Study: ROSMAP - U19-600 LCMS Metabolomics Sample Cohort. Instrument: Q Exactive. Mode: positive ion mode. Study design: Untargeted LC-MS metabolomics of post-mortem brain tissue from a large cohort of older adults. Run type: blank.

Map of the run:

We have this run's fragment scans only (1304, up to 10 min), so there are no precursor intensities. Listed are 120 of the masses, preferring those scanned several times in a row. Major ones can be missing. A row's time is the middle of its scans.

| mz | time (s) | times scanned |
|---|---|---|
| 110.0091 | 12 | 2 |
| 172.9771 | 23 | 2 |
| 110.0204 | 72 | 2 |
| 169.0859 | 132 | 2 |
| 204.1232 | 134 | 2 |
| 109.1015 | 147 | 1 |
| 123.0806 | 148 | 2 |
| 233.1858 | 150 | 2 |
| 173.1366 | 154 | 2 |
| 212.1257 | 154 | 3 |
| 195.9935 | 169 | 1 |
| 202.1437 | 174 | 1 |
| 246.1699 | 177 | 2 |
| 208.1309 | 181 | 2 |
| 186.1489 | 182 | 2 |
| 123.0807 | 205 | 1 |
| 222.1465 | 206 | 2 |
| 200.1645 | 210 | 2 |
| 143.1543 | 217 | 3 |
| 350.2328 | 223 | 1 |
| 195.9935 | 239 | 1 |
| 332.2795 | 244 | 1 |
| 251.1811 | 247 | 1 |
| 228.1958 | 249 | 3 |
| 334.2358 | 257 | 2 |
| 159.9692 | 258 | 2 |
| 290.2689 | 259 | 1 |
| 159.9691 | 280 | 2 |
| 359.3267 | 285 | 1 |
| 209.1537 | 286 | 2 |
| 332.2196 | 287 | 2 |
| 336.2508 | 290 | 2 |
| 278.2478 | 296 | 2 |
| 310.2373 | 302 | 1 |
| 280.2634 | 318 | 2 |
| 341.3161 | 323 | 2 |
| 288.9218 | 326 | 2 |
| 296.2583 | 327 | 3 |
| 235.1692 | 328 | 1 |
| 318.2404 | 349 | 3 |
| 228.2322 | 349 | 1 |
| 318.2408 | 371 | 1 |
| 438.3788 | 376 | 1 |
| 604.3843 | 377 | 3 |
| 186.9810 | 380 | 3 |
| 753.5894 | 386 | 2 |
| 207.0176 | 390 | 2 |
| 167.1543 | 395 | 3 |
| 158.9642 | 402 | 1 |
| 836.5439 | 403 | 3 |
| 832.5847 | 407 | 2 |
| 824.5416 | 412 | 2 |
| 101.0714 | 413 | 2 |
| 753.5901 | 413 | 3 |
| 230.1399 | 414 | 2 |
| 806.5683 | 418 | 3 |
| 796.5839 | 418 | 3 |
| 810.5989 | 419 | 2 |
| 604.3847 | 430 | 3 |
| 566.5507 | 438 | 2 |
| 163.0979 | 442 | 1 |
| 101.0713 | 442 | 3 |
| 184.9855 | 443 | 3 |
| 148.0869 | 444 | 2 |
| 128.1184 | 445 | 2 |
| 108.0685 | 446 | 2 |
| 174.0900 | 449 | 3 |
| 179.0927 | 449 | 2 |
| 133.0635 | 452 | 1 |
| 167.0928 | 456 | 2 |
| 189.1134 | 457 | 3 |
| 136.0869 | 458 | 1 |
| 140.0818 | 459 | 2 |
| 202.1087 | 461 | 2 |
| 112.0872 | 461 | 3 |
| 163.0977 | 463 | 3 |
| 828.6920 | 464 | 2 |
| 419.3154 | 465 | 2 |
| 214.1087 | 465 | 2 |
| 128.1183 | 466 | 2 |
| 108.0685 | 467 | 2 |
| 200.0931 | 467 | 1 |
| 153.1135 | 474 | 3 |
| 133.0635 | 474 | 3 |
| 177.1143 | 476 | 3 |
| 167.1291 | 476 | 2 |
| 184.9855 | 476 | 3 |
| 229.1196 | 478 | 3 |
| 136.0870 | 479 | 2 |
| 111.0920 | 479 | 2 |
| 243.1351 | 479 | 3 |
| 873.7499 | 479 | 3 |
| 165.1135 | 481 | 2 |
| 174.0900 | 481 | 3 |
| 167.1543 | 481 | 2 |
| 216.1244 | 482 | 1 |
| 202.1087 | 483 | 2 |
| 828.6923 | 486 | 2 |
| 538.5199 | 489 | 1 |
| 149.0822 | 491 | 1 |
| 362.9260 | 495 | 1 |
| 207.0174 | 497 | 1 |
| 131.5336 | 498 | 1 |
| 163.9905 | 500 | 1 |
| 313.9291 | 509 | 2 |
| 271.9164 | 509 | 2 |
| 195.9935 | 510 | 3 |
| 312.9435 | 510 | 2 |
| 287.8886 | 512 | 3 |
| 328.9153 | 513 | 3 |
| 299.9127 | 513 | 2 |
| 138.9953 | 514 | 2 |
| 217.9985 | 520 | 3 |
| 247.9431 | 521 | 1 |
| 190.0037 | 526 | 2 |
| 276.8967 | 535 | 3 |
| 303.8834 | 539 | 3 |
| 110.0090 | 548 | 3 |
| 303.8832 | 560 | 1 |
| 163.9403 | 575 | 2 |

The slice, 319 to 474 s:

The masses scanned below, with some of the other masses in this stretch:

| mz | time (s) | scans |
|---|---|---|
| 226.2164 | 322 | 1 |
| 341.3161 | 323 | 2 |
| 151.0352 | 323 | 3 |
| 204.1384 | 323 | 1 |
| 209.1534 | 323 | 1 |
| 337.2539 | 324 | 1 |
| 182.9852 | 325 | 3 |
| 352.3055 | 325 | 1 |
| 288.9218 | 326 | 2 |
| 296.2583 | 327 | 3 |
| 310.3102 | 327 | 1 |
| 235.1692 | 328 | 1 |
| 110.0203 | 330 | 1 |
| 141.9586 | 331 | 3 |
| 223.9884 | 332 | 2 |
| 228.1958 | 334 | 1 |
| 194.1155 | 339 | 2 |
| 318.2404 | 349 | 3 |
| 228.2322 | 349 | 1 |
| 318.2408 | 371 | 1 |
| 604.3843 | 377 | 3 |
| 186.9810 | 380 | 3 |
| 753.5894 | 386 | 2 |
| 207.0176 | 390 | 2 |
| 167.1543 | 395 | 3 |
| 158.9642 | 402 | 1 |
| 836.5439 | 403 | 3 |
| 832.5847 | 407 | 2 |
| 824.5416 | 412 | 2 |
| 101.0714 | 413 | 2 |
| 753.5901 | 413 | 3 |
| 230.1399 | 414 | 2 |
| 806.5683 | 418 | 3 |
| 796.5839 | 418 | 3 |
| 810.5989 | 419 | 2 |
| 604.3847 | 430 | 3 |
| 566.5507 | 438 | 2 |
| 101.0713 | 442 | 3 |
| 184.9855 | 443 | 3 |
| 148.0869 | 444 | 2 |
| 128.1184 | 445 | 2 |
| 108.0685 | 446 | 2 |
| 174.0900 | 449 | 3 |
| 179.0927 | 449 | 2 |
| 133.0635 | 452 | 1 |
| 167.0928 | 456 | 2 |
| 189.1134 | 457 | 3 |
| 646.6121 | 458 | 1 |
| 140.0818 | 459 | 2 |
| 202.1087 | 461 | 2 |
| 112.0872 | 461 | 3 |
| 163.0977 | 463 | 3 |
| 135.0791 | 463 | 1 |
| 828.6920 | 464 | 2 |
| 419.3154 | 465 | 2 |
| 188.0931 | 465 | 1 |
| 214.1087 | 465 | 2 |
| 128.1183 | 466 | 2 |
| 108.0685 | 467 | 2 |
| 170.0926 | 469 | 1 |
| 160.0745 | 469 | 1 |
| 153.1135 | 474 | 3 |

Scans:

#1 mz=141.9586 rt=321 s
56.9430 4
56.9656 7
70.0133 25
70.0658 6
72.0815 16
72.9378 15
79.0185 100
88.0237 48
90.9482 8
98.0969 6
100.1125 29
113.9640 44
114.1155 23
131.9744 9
Likely iron adduct ion: FeC3H4NO2+. This scan alone may not settle the call. (p = 0.95)

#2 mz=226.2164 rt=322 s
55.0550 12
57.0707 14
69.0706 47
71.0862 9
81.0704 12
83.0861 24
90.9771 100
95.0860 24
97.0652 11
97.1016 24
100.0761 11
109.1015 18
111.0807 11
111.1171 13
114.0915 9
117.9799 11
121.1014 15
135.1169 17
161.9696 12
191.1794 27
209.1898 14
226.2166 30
Composition C14H28NO+; not identified further. (p = 0.99).
Peaks: 226.2166 precursor; 209.1898 C14H25O+ (NH3 lost); 191.1794 C14H23+ (H2O + NH3 lost); 121.1014 C9H13+; 114.0915 C6H12NO+ (C8H16 lost); 111.1171 C8H15+ (C6H13NO lost); 111.0807 C7H11O+ (C7H17N lost); 109.1015 C8H13+ (C6H15NO lost); 100.0761 C5H10NO+ (C9H18 lost); 97.1016 C7H13+ (C7H15NO lost); 97.0652 C6H9O+ (C8H19N lost); 95.0860 C7H11+ (C7H17NO lost); 83.0861 C6H11+ (C8H17NO lost); 81.0704 C6H9+ (C8H19NO lost); 71.0862 C5H11+ (C9H17NO lost); 69.0706 C5H9+ (C9H19NO lost); 57.0707 C4H9+ (C10H19NO lost); 55.0550 C4H7+ (C10H21NO lost)

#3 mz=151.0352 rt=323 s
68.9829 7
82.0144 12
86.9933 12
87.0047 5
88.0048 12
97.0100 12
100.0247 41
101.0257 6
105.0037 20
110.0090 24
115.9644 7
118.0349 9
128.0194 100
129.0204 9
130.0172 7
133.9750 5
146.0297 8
Likely magnesium adduct ion: MgC5H7N2O2+. (p = 0.79)

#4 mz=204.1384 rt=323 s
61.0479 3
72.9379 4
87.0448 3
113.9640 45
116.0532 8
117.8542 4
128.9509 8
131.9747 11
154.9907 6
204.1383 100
Reads as inorganic or metal-containing ion. (p = 0.80)

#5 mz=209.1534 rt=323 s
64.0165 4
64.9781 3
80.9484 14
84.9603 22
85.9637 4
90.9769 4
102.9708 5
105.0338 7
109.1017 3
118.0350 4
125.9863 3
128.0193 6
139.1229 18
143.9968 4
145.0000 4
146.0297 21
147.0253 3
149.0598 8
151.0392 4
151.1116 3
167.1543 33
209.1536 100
Tentative composition C13H21O2+. This scan alone may not settle the call. Much of the strong signal is not assigned to this ion.

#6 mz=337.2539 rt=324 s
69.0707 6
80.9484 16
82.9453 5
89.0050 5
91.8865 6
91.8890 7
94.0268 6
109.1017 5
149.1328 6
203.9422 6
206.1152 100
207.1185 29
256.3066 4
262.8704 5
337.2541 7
Small ions: 149.1328 C11H17+, 69.0707 C5H9+.

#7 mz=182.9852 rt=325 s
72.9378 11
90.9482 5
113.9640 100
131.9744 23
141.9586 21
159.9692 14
Reads as inorganic or metal-containing ion. (p = 0.80)

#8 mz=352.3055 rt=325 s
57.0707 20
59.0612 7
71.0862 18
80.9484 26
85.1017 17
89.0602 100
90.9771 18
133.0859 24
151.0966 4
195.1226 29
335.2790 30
[M+NH4]+ of C18H38O5; a weak lead is 2-[2-[2-(2-decoxyethoxy)ethoxy]ethoxy]ethanol, CCCCCCCCCCOCCOCCOCCOCCO or something close to it. (p = 0.62). Class: Organooxygen compounds.
Peaks: 335.2790 C18H39O5+ (NH3 lost); 195.1226 C8H19O5+ (C10H23N lost); 151.0966 C6H15O4+; 85.1017 C6H13+; 71.0862 C5H11+; 57.0707 C4H9+

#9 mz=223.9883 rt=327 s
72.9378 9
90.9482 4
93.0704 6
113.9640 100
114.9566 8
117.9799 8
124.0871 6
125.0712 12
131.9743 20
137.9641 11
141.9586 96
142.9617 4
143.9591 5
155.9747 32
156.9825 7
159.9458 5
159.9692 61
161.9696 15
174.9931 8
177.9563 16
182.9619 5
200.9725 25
Reads as inorganic or metal-containing ion. (p = 0.80)

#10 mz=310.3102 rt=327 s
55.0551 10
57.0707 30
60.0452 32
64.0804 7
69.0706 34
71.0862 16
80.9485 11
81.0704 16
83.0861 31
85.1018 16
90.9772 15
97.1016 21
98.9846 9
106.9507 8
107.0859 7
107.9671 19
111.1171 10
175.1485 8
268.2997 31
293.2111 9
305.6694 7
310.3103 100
Likely formula C20H39NO ([M+H]+, ion C20H40NO+). (p = 0.72).
Peaks: 310.3103 precursor; 268.2997 C18H38N+ (C2H2O lost); 111.1171 C8H15+ (C12H25NO lost); 107.0859 C8H11+; 97.1016 C7H13+; 85.1018 C6H13+; 83.0861 C6H11+; 81.0704 C6H9+; 71.0862 C5H11+; 69.0706 C5H9+; 60.0452 C2H6NO+; 57.0707 C4H9+; 55.0551 C4H7+
Chance of each structure for C20H39NO [M+H]+: 17% N-[(Z)-octadec-9-enyl]acetamide, CCCCCCCCC=CCCCCCCCCNC(C)=O; 83% not listed

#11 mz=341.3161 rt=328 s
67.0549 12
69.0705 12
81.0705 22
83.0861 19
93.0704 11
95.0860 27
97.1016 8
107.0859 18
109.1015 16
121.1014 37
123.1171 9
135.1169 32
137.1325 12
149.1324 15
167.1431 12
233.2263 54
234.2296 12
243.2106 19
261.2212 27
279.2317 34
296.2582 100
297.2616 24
Tentative composition C20H41N2O2+. This scan alone may not settle the call. (p = 0.73).
Peaks: 296.2582 C18H34NO2+ (C2H7N lost); 233.2263 C17H29+; 167.1431 C11H19O+ (C9H22N2O lost); 149.1324 C11H17+; 137.1325 C10H17+; 135.1169 C10H15+; 123.1171 C9H15+; 121.1014 C9H13+; 109.1015 C8H13+; 107.0859 C8H11+; 97.1016 C7H13+; 95.0860 C7H11+; 93.0704 C7H9+; 83.0861 C6H11+; 81.0705 C6H9+; 69.0705 C5H9+; 67.0549 C5H7+
Chance of each structure for C20H40N2O2 [M+H]+: 20% CC(C)CCC(CC(=O)NCCCN(C)C)C1CCOC(C)(C)C1; 80% not listed

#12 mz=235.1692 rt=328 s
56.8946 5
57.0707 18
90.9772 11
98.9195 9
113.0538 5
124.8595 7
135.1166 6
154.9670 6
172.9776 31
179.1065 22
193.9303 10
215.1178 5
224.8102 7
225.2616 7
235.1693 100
[M+H]+ of C15H22O2, probably 3,5-Ditert-butyl-4-hydroxybenzaldehyde, CC(C)(C)c1cc(C=O)cc(C(C)(C)C)c1O.

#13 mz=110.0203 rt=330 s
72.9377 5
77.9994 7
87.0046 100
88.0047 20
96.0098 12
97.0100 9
Reads as inorganic or metal-containing ion. This scan alone may not settle the call. (p = 0.89)

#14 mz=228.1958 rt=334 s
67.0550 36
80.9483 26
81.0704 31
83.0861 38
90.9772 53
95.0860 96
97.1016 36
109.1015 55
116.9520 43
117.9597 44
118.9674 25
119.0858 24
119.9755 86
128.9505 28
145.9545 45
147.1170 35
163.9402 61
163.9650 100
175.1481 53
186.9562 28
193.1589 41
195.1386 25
Tentative composition C13H26NO2+. The call may need more than this one scan.

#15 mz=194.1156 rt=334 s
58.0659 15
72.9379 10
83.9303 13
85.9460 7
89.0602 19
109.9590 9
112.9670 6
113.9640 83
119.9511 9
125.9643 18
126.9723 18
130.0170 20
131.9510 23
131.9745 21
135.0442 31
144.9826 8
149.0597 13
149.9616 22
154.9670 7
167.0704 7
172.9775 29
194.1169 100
Reads as inorganic or metal-containing ion. This scan alone may not settle the call. (p = 0.78)

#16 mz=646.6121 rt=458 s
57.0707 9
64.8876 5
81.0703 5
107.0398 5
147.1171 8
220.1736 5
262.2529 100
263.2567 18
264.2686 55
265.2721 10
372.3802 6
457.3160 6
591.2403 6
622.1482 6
Likely formula C42H79NO3 ([M+H]+, ion C42H80NO3+). This scan alone may not settle the call. (p = 0.91).
Peaks: 264.2686 C18H34N+; 262.2529 C18H32N+; 147.1171 C11H15+; 81.0703 C6H9+; 57.0707 C4H9+

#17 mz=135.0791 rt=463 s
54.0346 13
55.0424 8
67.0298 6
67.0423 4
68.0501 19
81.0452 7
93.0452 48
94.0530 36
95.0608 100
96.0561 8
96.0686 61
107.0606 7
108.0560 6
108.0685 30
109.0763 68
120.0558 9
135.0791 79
Losses from the precursor: HCN to 108.0685. Small ions: 120.0558 C6H6N3+, 108.0560 C5H6N3+, 107.0606 C6H7N2+, 96.0561 C4H6N3+, 95.0608 C5H7N2+, 93.0452 C5H5N2+, 81.0452 C4H5N2+, 68.0501 C4H6N+, 67.0298 C3H3N2+.

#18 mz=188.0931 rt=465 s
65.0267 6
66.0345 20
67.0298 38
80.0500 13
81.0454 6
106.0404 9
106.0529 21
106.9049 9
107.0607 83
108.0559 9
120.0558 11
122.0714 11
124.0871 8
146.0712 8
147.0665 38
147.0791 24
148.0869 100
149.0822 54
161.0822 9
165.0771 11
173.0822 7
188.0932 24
Tentative composition C9H10N5+. The call may need more than this one scan. (p = 0.82).
Peaks: 188.0932 precursor; 161.0822 C8H9N4+ (HCN lost); 149.0822 C7H9N4+ (C2HN lost); 148.0869 C8H10N3+ (CN2 lost); 147.0791 C8H9N3+•; 147.0665 C7H7N4+ (C2H3N lost); 146.0712 C8H8N3+ (CH2N2 lost); 122.0714 C6H8N3+ (C3H2N2 lost); 120.0558 C6H6N3+ (C3H4N2 lost); 108.0559 C5H6N3+ (C4H4N2 lost); 107.0607 C6H7N2+ (C3H3N3 lost); 106.0529 C6H6N2+•; 106.0404 C5H4N3+ (C4H6N2 lost); 81.0454 C4H5N2+ (C5H5N3 lost); 80.0500 C5H6N+ (C4H4N4 lost); 67.0298 C3H3N2+ (C6H7N3 lost); 66.0345 C4H4N+ (C5H6N4 lost)

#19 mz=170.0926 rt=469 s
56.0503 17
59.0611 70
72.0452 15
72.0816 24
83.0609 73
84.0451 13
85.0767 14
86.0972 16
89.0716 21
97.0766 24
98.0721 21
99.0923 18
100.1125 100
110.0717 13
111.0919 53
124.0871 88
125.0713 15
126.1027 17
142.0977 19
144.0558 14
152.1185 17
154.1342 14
Likely formula C7H11N3O2 ([M+H]+, ion C7H12N3O2+). (p = 0.79).
Peaks: 142.0977 C6H12N3O+ (CO lost); 126.1027 C6H12N3+ (CO2 lost); 125.0713 C6H9N2O+ (CH3NO lost); 124.0871 C6H10N3+ (CH2O2 lost); 111.0919 C6H11N2+ (CHNO2 lost); 110.0717 C5H8N3+ (C2H4O2 lost); 99.0923 C5H11N2+ (C2HNO2 lost); 98.0721 C4H8N3+ (C3H4O2 lost); 97.0766 C5H9N2+ (C2H3NO2 lost); 89.0716 C3H9N2O+ (C4H3NO lost); 86.0972 C5H12N+ (C2N2O2 lost); 85.0767 C4H9N2+ (C3H3NO2 lost); 84.0451 C4H6NO+ (C3H6N2O lost); 83.0609 C4H7N2+ (C3H5NO2 lost); 72.0816 C4H10N+ (C3H2N2O2 lost); 72.0452 C3H6NO+ (C4H6N2O lost); 59.0611 C2H7N2+ (C5H5NO2 lost); 56.0503 C3H6N+ (C4H6N2O2 lost)
Chance of each structure: 6% 1-Methyl-L-histidine, Cn1cnc(CC(N)C(=O)O)c1 as [M+H]+; 6% 3-methylhistidine, C[n+]1c[nH]cc1CC(N)C(=O)O as [M+H]+; 4% 2-(1H-imidazol-5-ylmethylamino)propanoic acid, CC(NCc1cnc[nH]1)C(=O)O as [M+H]+; 84% not listed

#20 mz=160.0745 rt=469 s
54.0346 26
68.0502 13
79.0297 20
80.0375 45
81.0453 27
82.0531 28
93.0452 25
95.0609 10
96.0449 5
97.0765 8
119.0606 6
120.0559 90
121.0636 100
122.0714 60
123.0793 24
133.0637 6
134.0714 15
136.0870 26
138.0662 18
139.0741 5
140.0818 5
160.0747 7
Small ions: 120.0559 C6H6N3+, 119.0606 C7H7N2+, 96.0449 C5H6NO+, 93.0452 C5H5N2+, 81.0453 C4H5N2+, 68.0502 C4H6N+, 54.0346 C3H4N+.

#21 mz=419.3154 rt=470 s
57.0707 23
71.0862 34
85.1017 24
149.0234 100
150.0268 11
Ranked ion formulas (unconfirmed): C26H43O4+ 0.90. The first would be C26H42O4 as [M+H]+. Assuming C26H43O4+: assigned product ions: 149.0234 C8H5O3+, 85.1017 C6H13+, 71.0862 C5H11+, 57.0707 C4H9+. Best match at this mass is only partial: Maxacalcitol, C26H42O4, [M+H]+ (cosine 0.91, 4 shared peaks).

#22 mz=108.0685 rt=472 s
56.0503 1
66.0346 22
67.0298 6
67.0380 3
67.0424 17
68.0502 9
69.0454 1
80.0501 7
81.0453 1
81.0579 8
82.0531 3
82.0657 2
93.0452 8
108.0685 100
Losses from the precursor: HCN to 81.0579. Small ions: 93.0452 C5H5N2+, 81.0453 C4H5N2+, 80.0501 C5H6N+, 68.0502 C4H6N+, 67.0298 C3H3N2+, 66.0346 C4H4N+.

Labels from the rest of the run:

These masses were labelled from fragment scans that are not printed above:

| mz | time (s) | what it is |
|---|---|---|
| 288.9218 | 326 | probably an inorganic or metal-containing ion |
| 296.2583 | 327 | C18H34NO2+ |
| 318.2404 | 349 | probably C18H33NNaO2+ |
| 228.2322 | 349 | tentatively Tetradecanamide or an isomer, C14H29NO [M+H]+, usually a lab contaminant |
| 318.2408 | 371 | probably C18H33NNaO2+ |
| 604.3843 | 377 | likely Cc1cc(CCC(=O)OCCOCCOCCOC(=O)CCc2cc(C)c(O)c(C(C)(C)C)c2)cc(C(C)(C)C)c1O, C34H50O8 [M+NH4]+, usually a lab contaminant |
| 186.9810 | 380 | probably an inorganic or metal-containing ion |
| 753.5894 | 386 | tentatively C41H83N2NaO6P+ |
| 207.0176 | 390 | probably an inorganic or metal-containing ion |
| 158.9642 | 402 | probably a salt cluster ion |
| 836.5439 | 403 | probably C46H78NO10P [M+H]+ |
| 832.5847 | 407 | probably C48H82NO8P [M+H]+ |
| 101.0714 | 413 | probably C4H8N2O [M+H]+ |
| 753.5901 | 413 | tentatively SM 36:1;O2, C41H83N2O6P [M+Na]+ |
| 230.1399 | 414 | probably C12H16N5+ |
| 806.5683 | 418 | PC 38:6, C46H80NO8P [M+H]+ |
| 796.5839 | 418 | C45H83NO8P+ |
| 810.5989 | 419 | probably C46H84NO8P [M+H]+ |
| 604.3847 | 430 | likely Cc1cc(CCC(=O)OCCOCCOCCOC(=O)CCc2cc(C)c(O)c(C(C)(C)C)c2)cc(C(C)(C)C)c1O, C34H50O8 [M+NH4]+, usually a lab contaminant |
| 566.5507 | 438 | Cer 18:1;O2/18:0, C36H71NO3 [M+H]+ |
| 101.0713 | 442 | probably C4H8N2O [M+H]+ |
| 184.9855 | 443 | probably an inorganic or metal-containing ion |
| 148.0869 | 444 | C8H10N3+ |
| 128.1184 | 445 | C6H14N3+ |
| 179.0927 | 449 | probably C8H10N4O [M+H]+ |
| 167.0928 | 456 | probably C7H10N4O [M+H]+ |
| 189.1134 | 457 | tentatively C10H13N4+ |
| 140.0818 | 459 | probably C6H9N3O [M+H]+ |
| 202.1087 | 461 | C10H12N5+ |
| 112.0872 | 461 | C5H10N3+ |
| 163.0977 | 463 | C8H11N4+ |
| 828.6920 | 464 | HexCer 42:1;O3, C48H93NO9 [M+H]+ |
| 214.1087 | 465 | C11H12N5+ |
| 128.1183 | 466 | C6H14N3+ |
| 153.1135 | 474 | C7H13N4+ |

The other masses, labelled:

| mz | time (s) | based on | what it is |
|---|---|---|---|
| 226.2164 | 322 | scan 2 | C14H28NO+ |
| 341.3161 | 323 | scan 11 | tentatively C20H41N2O2+ |
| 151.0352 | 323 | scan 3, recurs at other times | probably a magnesium adduct ion (perhaps background, or a peak's tail) |
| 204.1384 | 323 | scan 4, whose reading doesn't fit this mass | unlabelled |
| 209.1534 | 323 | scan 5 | tentatively C13H21O2+ (the spectrum may be mixed) |
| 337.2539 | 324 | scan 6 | unlabelled |
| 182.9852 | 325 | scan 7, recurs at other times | probably an inorganic or metal-containing ion (perhaps background, or a peak's tail) |
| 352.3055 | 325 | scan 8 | tentatively 2-[2-[2-(2-decoxyethoxy)ethoxy]ethoxy]ethanol or an isomer, C18H38O5 [M+NH4]+, usually a lab contaminant |
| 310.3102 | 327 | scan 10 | probably C20H39NO [M+H]+ |
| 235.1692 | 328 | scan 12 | likely 3,5-Ditert-butyl-4-hydroxybenzaldehyde, C15H22O2 [M+H]+, usually a lab contaminant |
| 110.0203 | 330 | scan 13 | probably an inorganic or metal-containing ion |
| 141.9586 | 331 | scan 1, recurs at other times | probably an iron adduct ion (perhaps background, or a peak's tail) |
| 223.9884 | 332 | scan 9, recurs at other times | probably an inorganic or metal-containing ion (perhaps background, or a peak's tail) |
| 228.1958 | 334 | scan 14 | tentatively C13H26NO2+ |
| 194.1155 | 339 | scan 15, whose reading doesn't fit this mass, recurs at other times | unlabelled (perhaps background, or a peak's tail) |
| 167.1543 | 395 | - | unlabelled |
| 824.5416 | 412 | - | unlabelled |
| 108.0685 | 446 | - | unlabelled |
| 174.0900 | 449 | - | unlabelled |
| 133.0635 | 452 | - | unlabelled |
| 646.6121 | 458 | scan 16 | probably C42H79NO3 [M+H]+ |
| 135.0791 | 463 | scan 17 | unlabelled |
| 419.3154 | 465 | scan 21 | unlabelled |
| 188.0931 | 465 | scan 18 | tentatively C9H10N5+ |
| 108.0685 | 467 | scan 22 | unlabelled |
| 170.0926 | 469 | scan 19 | probably C7H11N3O2 [M+H]+ |
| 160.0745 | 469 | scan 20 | unlabelled |